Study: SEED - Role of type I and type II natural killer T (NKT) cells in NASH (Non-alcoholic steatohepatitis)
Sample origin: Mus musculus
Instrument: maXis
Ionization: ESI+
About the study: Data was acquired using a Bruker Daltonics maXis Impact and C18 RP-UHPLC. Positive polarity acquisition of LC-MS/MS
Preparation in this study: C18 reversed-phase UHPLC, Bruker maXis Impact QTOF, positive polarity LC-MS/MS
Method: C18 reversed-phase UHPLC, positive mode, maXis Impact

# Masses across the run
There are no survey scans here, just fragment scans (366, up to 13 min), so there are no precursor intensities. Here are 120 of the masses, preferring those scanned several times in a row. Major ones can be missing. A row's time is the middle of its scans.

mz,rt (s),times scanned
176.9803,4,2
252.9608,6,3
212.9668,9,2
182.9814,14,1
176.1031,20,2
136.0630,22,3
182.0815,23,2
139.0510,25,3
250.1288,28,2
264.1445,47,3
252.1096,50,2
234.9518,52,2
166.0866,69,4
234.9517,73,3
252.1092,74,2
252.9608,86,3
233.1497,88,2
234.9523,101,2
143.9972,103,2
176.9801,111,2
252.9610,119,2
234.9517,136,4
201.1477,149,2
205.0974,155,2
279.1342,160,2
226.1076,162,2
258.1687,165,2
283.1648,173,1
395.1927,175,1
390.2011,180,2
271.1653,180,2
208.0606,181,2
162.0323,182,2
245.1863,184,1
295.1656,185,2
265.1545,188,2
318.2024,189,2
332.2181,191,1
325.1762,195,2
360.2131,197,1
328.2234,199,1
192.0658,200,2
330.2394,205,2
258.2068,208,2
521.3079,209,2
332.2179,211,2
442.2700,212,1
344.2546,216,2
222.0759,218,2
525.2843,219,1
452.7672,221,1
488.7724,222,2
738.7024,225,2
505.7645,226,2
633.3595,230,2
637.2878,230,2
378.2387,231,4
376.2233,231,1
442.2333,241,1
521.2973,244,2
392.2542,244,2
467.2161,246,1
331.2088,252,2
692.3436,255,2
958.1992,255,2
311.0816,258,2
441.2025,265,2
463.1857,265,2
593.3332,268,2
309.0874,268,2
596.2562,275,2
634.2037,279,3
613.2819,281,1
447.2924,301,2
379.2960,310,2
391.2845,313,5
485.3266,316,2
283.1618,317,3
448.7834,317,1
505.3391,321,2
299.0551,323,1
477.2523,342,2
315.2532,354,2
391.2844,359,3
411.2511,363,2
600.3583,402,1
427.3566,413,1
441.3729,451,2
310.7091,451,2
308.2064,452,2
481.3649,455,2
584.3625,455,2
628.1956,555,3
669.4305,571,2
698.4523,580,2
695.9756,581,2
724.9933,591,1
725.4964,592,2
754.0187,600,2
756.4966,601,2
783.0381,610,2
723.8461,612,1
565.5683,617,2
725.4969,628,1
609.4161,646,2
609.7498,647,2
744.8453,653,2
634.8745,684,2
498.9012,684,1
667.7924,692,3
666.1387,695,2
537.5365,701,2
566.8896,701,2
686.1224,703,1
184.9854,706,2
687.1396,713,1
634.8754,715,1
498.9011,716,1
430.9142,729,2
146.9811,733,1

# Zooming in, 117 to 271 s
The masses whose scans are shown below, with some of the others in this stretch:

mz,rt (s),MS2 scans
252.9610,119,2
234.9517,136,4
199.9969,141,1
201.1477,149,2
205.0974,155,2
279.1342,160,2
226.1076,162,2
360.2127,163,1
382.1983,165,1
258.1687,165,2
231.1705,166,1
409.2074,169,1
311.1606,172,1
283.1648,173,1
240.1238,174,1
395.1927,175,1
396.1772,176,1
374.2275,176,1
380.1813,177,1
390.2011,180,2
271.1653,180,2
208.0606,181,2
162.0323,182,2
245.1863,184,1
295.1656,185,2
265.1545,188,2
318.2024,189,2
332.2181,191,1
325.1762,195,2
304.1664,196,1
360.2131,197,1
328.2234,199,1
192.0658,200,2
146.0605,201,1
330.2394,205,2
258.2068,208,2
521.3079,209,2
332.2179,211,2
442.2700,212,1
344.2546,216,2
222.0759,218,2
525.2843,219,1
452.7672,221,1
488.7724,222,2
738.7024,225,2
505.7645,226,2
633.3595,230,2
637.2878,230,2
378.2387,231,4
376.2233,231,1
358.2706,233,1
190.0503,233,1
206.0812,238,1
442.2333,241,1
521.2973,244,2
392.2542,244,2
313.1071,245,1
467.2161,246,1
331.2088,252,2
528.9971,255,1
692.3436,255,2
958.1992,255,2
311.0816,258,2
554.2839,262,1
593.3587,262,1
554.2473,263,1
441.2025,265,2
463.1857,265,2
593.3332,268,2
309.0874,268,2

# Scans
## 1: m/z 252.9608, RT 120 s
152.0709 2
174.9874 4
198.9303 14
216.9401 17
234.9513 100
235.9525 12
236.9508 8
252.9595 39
Likely inorganic or metal-containing ion.

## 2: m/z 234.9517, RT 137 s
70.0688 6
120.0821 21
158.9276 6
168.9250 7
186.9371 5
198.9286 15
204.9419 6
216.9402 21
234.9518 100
Likely inorganic or metal-containing ion.

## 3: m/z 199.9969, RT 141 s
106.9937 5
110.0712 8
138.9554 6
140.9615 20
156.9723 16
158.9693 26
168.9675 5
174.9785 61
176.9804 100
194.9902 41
Likely inorganic or metal-containing ion.

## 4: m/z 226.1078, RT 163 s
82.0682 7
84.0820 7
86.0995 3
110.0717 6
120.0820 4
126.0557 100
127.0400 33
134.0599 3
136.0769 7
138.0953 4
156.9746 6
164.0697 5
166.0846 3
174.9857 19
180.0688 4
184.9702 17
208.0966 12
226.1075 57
The ion is C11H16NO4+. This scan alone may not settle the call.
Peaks:
m/z 84.0820 C5H10N+
m/z 120.0820 C8H10N+
m/z 126.0557 C6H8NO2+
m/z 127.0400 C6H7O3+
m/z 136.0769 C8H10NO+
m/z 208.0966 C11H14NO3+
m/z 226.1075 C11H16NO4+ (precursor)

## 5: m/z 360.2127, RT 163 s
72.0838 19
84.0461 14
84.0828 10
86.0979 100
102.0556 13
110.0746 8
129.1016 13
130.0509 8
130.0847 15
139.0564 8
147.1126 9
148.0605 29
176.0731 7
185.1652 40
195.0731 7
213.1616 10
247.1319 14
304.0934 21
The ion is C16H30N3O6+. This scan alone may not settle the call.

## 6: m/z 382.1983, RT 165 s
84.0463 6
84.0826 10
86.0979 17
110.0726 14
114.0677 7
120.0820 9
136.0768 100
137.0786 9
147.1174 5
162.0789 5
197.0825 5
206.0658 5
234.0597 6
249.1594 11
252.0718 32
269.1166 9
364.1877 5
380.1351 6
Ion C18H28N3O6+, likely [M+H]+ of C18H27N3O6; structure open.
Peaks:
m/z 120.0820 C8H10N+
m/z 136.0768 C8H10NO+
m/z 147.1174 C11H15+
m/z 197.0825 C10H13O4+
m/z 206.0658 C7H12NO6+
m/z 364.1877 C18H26N3O5+
Possible structures for C18H27N3O6 [M+H]+ (probability):
13% Tyr-Ser-Leu, CC(C)CC(NC(=O)C(CO)NC(=O)C(N)Cc1ccc(O)cc1)C(=O)O
12% Tyr-Leu-Ser, CC(C)CC(NC(=O)C(N)Cc1ccc(O)cc1)C(=O)NC(CO)C(=O)O
9% Leu-Tyr-Ser, CC(C)CC(N)C(=O)NC(Cc1ccc(O)cc1)C(=O)NC(CO)C(=O)O
5% Ile-Tyr-Ser, CCC(C)C(N)C(=O)NC(Cc1ccc(O)cc1)C(=O)NC(CO)C(=O)O
4% Tyr-Ser-Ile, CCC(C)C(NC(=O)C(CO)NC(=O)C(N)Cc1ccc(O)cc1)C(=O)O
57% other

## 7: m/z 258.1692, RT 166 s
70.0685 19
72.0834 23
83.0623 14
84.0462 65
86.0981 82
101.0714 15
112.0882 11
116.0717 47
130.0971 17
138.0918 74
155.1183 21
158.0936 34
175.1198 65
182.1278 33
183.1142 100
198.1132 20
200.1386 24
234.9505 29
Best ion formula, uncertain: C13H24NO4+. The call may need more than this one scan. Much of the strong signal is not assigned to this ion.

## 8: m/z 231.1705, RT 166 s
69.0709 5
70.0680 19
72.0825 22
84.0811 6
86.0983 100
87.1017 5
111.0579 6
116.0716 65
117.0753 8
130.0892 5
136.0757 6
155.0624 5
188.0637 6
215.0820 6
The ion is C11H23N2O3+. This scan alone may not settle the call. Much of the strong signal is not assigned to this ion.

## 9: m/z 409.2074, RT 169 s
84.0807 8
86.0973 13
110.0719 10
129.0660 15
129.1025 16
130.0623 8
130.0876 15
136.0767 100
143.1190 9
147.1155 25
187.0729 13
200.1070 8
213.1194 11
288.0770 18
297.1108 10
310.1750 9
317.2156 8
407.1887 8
Ion C19H29N4O6+, likely [M+H]+ of C19H28N4O6; structure open. This scan alone may not settle the call.
Peaks:
m/z 84.0807 C5H10N+
m/z 86.0973 C5H12N+
m/z 110.0719 C5H8N3+
m/z 129.0660 C5H9N2O2+
m/z 129.1025 C6H13N2O+
m/z 130.0623 C4H8N3O2+
m/z 130.0876 C6H12NO2+
m/z 136.0767 C8H10NO+
m/z 143.1190 C7H15N2O+
m/z 187.0729 C7H11N2O4+
m/z 200.1070 C13H14NO+
m/z 213.1194 C5H17N4O5+

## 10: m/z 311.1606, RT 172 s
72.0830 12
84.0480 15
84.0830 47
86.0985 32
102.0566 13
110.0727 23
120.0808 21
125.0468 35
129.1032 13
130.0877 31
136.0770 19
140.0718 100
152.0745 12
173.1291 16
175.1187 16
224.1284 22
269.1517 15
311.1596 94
Best ion formula, uncertain: C15H23N2O5+. This scan alone may not settle the call.
Peaks:
m/z 120.0808 C8H10N+
m/z 125.0468 C6H7NO2+•
m/z 129.1032 C6H13N2O+
m/z 130.0877 C6H12NO2+
m/z 136.0770 C8H10NO+
m/z 140.0718 C7H10NO2+
m/z 173.1291 C8H17N2O2+
m/z 224.1284 C12H18NO3+
m/z 269.1517 C13H21N2O4+
m/z 311.1596 C15H23N2O5+ (precursor)

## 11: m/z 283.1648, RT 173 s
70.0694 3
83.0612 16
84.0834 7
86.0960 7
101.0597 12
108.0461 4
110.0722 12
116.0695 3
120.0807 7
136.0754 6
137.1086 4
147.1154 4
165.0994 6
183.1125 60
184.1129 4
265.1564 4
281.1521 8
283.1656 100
Best ion formula, uncertain: C14H23N2O4+. This scan alone may not settle the call.
Peaks:
m/z 83.0612 C4H7N2+
m/z 86.0960 C5H12N+
m/z 101.0597 C5H9O2+
m/z 120.0807 C8H10N+
m/z 136.0754 C8H10NO+
m/z 137.1086 C8H13N2+
m/z 183.1125 C9H15N2O2+
m/z 265.1564 C14H21N2O3+
m/z 283.1656 C14H23N2O4+ (precursor)

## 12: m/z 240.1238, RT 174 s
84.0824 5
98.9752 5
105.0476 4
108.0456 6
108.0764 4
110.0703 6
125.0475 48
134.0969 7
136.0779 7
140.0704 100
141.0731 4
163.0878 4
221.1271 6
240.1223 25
Best ion formula, uncertain: C12H18NO4+. The call may need more than this one scan.
Peaks:
m/z 108.0456 C6H6NO+
m/z 125.0475 C6H7NO2+•
m/z 134.0969 C9H12N+
m/z 140.0704 C7H10NO2+
m/z 240.1223 C12H18NO4+ (precursor)

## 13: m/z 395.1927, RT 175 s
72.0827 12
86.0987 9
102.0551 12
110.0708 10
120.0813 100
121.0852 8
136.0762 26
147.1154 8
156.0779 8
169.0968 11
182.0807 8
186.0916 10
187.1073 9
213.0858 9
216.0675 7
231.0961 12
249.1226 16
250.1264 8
Low-mass fragments fit 136.0762 C8H10NO+, 120.0813 C8H10N+, 102.0551 C4H8NO2+. Possible markers: 136.0762 (tyrosine immonium), 120.0813 (phenylalanine immonium).

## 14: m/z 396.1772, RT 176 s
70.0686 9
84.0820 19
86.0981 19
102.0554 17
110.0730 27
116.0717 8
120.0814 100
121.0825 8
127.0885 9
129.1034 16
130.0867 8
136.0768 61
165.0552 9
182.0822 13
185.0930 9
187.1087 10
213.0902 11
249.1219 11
Best ion formula, uncertain: C18H26N3O7+.
Peaks:
m/z 84.0820 C5H10N+
m/z 102.0554 C4H8NO2+
m/z 116.0717 C5H10NO2+
m/z 120.0814 C8H10N+
m/z 129.1034 C6H13N2O+
m/z 130.0867 C6H12NO2+
m/z 136.0768 C8H10NO+
m/z 165.0552 C9H9O3+
m/z 182.0822 C9H12NO3+
m/z 185.0930 C8H13N2O3+
m/z 187.1087 C8H15N2O3+
m/z 213.0902 C12H11N3O+•

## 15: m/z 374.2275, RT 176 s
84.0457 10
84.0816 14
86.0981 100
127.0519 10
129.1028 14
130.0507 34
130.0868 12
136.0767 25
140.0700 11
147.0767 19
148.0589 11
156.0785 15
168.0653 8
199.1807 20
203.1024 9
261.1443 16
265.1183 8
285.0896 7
Ion C17H32N3O6+, likely [M+H]+ of C17H31N3O6; structure open. This scan alone may not settle the call.
Peaks:
m/z 84.0816 C5H10N+
m/z 129.1028 C6H13N2O+
m/z 130.0507 C5H8NO3+
m/z 130.0868 C6H12NO2+
m/z 136.0767 C8H10NO+
m/z 147.0767 C5H11N2O3+
m/z 168.0653 C8H10NO3+
m/z 199.1807 C11H23N2O+
m/z 203.1024 C8H15N2O4+
m/z 261.1443 C11H21N2O5+
Possible structures for C17H31N3O6 [M+H]+ (probability):
7% Leu-Leu-Glu, CC(C)CC(N)C(=O)NC(CC(C)C)C(=O)NC(CCC(=O)O)C(=O)O
4% Ile-Ile-Glu, CCC(C)C(N)C(=O)NC(C(=O)NC(CCC(=O)O)C(=O)O)C(C)CC
89% other

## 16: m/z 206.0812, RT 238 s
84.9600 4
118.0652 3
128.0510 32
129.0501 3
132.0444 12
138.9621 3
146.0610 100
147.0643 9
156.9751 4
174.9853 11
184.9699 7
Ion C11H12NO3+, likely [M+H]+ of C11H11NO3; structure open. This scan alone may not settle the call.
Peaks:
m/z 132.0444 C8H6NO+
m/z 146.0610 C9H8NO+

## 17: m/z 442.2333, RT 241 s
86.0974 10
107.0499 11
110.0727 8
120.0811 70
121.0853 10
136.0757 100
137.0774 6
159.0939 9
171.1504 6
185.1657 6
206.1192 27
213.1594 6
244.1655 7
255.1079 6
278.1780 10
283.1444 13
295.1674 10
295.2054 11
Ion C24H32N3O5+, likely [M+H]+ of C24H31N3O5; structure open.
Peaks:
m/z 86.0974 C5H12N+
m/z 107.0499 C7H7O+
m/z 120.0811 C8H10N+
m/z 136.0757 C8H10NO+
m/z 171.1504 C9H19N2O+
m/z 185.1657 C10H21N2O+
m/z 206.1192 C12H16NO2+
m/z 244.1655 C11H22N3O3+
m/z 278.1780 C19H22N2+•
m/z 283.1444 C17H19N2O2+
m/z 295.1674 C15H23N2O4+
Possible structures for C24H31N3O5 [M+H]+ (probability):
7% Phe-Tyr-Leu, CC(C)CC(NC(=O)C(Cc1ccc(O)cc1)NC(=O)C(N)Cc1ccccc1)C(=O)O
5% Tyr-Phe-Leu, CC(C)CC(NC(=O)C(Cc1ccccc1)NC(=O)C(N)Cc1ccc(O)cc1)C(=O)O
4% Phe-Leu-Tyr, CC(C)CC(NC(=O)C(N)Cc1ccccc1)C(=O)NC(Cc1ccc(O)cc1)C(=O)O
4% Tyr-Phe-Ile, CCC(C)C(NC(=O)C(Cc1ccccc1)NC(=O)C(N)Cc1ccc(O)cc1)C(=O)O
80% other

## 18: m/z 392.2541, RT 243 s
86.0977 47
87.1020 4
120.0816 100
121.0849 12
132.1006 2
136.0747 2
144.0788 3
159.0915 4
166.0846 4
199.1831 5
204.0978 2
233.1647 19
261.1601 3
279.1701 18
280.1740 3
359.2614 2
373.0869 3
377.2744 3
Ion C21H34N3O4+, likely [M+H]+ of C21H33N3O4; structure open.
Peaks:
m/z 120.0816 C8H10N+
m/z 233.1647 C14H21N2O+
m/z 279.1701 C15H23N2O3+
Possible structures for C21H33N3O4 [M+H]+ (probability):
23% Leu-Leu-Phe, CC(C)CC(N)C(=O)NC(CC(C)C)C(=O)NC(Cc1ccccc1)C(=O)O
4% Ile-Leu-Phe, CCC(C)C(N)C(=O)NC(CC(C)C)C(=O)NC(Cc1ccccc1)C(=O)O
3% Leu-Ile-Phe, CCC(C)C(NC(=O)C(N)CC(C)C)C(=O)NC(Cc1ccccc1)C(=O)O
70% other

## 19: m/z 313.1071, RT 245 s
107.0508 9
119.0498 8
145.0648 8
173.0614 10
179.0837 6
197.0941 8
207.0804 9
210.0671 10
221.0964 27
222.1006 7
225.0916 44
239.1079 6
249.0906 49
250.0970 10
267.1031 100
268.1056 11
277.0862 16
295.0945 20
Ion C18H17O5+, likely [M+H]+ of C18H16O5; structure open. This scan alone may not settle the call.
Peaks:
m/z 119.0498 C8H7O+
m/z 145.0648 C10H9O+
m/z 207.0804 C15H11O+
m/z 221.0964 C16H13O+
m/z 225.0916 C15H13O2+
m/z 239.1079 C16H15O2+
m/z 267.1031 C17H15O3+
m/z 277.0862 C18H13O3+

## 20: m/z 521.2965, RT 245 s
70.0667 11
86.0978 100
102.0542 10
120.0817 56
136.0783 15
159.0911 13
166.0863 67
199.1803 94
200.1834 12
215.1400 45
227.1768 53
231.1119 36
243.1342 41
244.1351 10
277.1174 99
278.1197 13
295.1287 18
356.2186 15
Ion C26H41N4O7+, likely [M+H]+ of C26H40N4O7; structure open.
Peaks:
m/z 120.0817 C8H10N+
m/z 166.0863 C9H12NO2+
m/z 199.1803 C11H23N2O+
m/z 215.1400 C10H19N2O3+
m/z 227.1768 C12H23N2O2+
m/z 243.1342 C11H19N2O4+
m/z 295.1287 C14H19N2O5+
m/z 356.2186 C17H30N3O5+
Possible structures for C26H40N4O7 [M+H]+ (probability):
11% CCC(C)C(N)C(=O)NC(C(=O)NC(CCC(=O)O)C(=O)NC(Cc1ccccc1)C(=O)O)C(C)CC (in silico)
4% CCC(C)C(N)C(=O)NC(CC(C)C)C(=O)NC(CCC(=O)O)C(=O)NC(Cc1ccccc1)C(=O)O (in silico)
4% CCC(C)C(NC(=O)C(N)CC(C)C)C(=O)NC(CCC(=O)O)C(=O)NC(Cc1ccccc1)C(=O)O (in silico)
81% other

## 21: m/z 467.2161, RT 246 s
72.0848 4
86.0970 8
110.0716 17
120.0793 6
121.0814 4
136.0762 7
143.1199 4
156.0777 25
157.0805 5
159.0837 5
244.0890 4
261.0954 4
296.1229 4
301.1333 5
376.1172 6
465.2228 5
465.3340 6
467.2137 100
Low-mass fragments fit 136.0762 C8H10NO+, 110.0716 C5H8N3+, 86.0970 C5H12N+. Possible markers: 136.0762 (tyrosine immonium), 110.0716 (histidine immonium), 86.0970 (leucine or isoleucine immonium).

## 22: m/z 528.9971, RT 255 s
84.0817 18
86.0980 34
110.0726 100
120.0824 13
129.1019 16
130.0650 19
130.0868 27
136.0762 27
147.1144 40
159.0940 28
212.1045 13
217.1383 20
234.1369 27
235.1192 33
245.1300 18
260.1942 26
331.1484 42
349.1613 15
Low-mass fragments fit 136.0762 C8H10NO+, 130.0868 C6H12NO2+, 130.0650 C9H8N+, 84.0817 C5H10N+. Possible markers: 136.0762 (tyrosine immonium), 130.0650 (indole methylene), 84.0817 (lysine or pipecolate immonium).

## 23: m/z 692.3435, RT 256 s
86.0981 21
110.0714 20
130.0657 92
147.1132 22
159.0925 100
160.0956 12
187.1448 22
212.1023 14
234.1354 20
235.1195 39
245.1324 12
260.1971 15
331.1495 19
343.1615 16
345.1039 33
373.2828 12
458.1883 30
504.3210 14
Low-mass fragments fit 159.0925 C10H11N2+, 147.1132 C6H15N2O2+, 130.0657 C9H8N+, 110.0714 C5H8N3+. Possible markers: 159.0925 (tryptophan immonium), 130.0657 (indole methylene), 110.0714 (histidine immonium).

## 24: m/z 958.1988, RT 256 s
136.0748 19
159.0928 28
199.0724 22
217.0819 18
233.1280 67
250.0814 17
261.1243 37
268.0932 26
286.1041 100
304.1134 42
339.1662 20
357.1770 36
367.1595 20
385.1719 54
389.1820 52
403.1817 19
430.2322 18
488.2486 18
Low-mass fragments fit 159.0928 C10H11N2+. Possible markers: 159.0928 (tryptophan immonium).

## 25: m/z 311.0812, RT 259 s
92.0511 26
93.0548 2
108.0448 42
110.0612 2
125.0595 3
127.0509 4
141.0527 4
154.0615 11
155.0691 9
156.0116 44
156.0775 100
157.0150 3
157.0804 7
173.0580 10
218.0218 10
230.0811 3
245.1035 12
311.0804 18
[M+H]+ of C12H14N4O4S, probably Sulfadimethoxine, COc1cc(NS(=O)(=O)c2ccc(N)cc2)nc(OC)n1.
Peaks:
m/z 108.0448 C6H6NO+
m/z 154.0615 C6H8N3O2+ (*Nc1cc(OC)nc(OC)n1)
m/z 156.0116 C6H6NO2S+ (*S(=O)(=O)c1ccc(N)cc1)
m/z 156.0775 C6H10N3O2+ (*Nc1cc(OC)nc(OC)n1)
m/z 245.1035 C12H13N4O2+
m/z 311.0804 C12H15N4O4S+ (precursor)
Possible structures for C12H14N4O4S [M+H]+ (probability):
79% Sulfadimethoxine, COc1cc(NS(=O)(=O)c2ccc(N)cc2)nc(OC)n1
9% sulphamoprine, COc1cc(OC)nc(NS(=O)(=O)c2ccc(N)cc2)n1
5% Sulfadoxine, COc1ncnc(NS(=O)(=O)c2ccc(N)cc2)c1OC
7% other

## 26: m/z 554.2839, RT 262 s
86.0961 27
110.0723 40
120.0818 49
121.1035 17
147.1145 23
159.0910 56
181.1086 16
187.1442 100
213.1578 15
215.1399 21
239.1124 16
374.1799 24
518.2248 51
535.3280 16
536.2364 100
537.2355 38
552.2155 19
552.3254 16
Low-mass fragments fit 120.0818 C8H10N+, 86.0961 C5H12N+. Possible markers: 120.0818 (phenylalanine immonium), 86.0961 (leucine or isoleucine immonium).

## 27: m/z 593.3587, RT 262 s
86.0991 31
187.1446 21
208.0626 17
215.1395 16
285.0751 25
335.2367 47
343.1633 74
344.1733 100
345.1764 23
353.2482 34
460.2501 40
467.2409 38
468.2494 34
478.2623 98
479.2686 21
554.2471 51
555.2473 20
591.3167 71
No annotation.

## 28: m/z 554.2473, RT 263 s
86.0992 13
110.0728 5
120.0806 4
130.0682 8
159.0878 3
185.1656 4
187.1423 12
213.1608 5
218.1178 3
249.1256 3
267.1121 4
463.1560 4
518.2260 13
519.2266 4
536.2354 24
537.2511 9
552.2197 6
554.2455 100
Losses from the precursor: 2 H2O to 518.2260. Low-mass fragments fit 120.0806 C8H10N+. Possible markers: 120.0806 (phenylalanine immonium).

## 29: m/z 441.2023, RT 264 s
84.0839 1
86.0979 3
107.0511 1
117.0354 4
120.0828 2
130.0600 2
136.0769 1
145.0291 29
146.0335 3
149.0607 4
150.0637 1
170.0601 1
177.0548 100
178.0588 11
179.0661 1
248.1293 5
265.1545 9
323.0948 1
C24H28N2O6, [M+H]+: Diferuloyl putrescine or an isomer (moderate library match). COc1cc(C=CC(=O)NCCCCNC(=O)C=Cc2ccc(O)c(OC)c2)ccc1O.
Peaks:
m/z 145.0291 C9H5O2+
m/z 149.0607 C9H9O2+
m/z 177.0548 C10H9O3+
m/z 248.1293 C14H18NO3+
m/z 265.1545 C14H21N2O3+

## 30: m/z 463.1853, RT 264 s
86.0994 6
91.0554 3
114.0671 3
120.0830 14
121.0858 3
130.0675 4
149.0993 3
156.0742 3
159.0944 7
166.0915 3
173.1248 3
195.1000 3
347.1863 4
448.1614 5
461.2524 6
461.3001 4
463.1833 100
Comes out with scan 29, and the two masses fit one molecule, C24H28N2O6, as [M+H]+ there and [M+Na]+ here. The ion is then C24H28N2NaO6+.

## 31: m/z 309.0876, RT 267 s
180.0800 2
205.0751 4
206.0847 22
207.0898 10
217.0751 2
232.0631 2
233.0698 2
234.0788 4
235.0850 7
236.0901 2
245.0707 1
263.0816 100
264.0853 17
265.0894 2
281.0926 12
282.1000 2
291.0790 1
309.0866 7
[M+H]+ of C17H12N2O4, probably Flazin, O=C(O)c1cc2c([nH]c3ccccc32)c(-c2ccc(CO)o2)n1. Class: Harmala alkaloids.
Peaks:
m/z 206.0847 C14H10N2+•
m/z 263.0816 C16H11N2O2+
m/z 281.0926 C16H13N2O3+
m/z 309.0866 C17H13N2O4+ (precursor)
Possible structures for C17H12N2O4 [M+H]+ (probability):
81% Flazin, O=C(O)c1cc2c([nH]c3ccccc32)c(-c2ccc(CO)o2)n1
19% other

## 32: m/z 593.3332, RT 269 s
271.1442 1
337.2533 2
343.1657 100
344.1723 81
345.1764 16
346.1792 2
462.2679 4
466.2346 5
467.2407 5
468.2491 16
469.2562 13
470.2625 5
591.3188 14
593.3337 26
Ion C33H45N4O6+, likely [M+H]+ of C33H44N4O6; structure open.

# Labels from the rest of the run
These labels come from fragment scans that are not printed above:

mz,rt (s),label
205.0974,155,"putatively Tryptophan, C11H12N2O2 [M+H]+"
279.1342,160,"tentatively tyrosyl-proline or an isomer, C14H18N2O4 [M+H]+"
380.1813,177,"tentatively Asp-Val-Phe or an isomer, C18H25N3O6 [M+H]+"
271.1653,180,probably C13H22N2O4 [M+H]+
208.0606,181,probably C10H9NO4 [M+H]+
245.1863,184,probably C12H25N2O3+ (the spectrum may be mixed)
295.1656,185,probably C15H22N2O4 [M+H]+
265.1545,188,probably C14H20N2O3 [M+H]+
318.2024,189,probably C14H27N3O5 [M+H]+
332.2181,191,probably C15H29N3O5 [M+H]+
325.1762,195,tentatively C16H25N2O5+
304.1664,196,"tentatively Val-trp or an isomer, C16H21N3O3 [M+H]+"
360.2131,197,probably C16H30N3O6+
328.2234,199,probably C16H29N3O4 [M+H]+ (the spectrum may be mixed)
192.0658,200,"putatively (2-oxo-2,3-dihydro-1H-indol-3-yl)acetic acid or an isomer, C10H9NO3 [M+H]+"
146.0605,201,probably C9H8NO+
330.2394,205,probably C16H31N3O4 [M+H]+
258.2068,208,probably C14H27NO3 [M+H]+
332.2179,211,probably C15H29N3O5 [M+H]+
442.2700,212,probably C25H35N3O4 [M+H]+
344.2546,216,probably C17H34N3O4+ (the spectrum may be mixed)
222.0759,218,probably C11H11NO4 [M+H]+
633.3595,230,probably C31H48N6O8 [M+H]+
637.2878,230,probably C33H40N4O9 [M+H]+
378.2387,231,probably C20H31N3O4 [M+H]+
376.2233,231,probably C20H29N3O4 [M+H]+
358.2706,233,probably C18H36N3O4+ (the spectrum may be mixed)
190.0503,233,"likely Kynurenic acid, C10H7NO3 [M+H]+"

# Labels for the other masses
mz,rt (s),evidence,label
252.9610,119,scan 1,probably an inorganic or metal-containing ion
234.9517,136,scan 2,probably an inorganic or metal-containing ion
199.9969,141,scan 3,probably an inorganic or metal-containing ion
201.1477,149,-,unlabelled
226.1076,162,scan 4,probably C11H16NO4+
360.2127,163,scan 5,probably C16H30N3O6+
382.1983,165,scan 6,probably C18H27N3O6 [M+H]+
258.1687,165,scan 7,tentatively C13H24NO4+ (the spectrum may be mixed)
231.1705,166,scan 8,probably C11H23N2O3+ (the spectrum may be mixed)
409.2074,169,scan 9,probably C19H28N4O6 [M+H]+
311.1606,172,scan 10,tentatively C15H23N2O5+
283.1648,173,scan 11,tentatively C14H23N2O4+
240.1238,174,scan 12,tentatively C12H18NO4+
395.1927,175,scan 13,unlabelled
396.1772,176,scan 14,tentatively C18H26N3O7+
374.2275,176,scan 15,probably C17H31N3O6 [M+H]+
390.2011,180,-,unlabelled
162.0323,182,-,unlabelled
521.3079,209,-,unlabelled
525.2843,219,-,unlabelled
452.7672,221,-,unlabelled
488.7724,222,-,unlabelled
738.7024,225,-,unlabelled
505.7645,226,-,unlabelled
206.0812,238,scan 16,probably C11H11NO3 [M+H]+
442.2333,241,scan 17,probably C24H31N3O5 [M+H]+
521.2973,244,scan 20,probably C26H40N4O7 [M+H]+
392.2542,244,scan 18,probably C21H33N3O4 [M+H]+
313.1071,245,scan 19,probably C18H16O5 [M+H]+
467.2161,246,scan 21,unlabelled
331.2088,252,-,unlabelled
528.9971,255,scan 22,unlabelled
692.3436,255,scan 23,unlabelled
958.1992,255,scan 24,unlabelled
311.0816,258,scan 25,"likely Sulfadimethoxine, C12H14N4O4S [M+H]+, often an added standard"
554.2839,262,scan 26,unlabelled
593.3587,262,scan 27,unlabelled
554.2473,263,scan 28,unlabelled
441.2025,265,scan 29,"tentatively Diferuloyl putrescine or an isomer, C24H28N2O6 [M+H]+"
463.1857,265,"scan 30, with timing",probably [M+Na]+ of the molecule that gives 441.2025 (tentatively Diferuloyl putrescine or an isomer)
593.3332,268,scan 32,probably C33H44N4O6 [M+H]+
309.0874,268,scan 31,"likely Flazin, C17H12N2O4 [M+H]+"

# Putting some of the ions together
- At 265 s, 2 masses probably come from one molecule, tentatively Diferuloyl putrescine or an isomer (C24H28N2O6): 441.2025 [M+H]+ and 463.1857 [M+Na]+.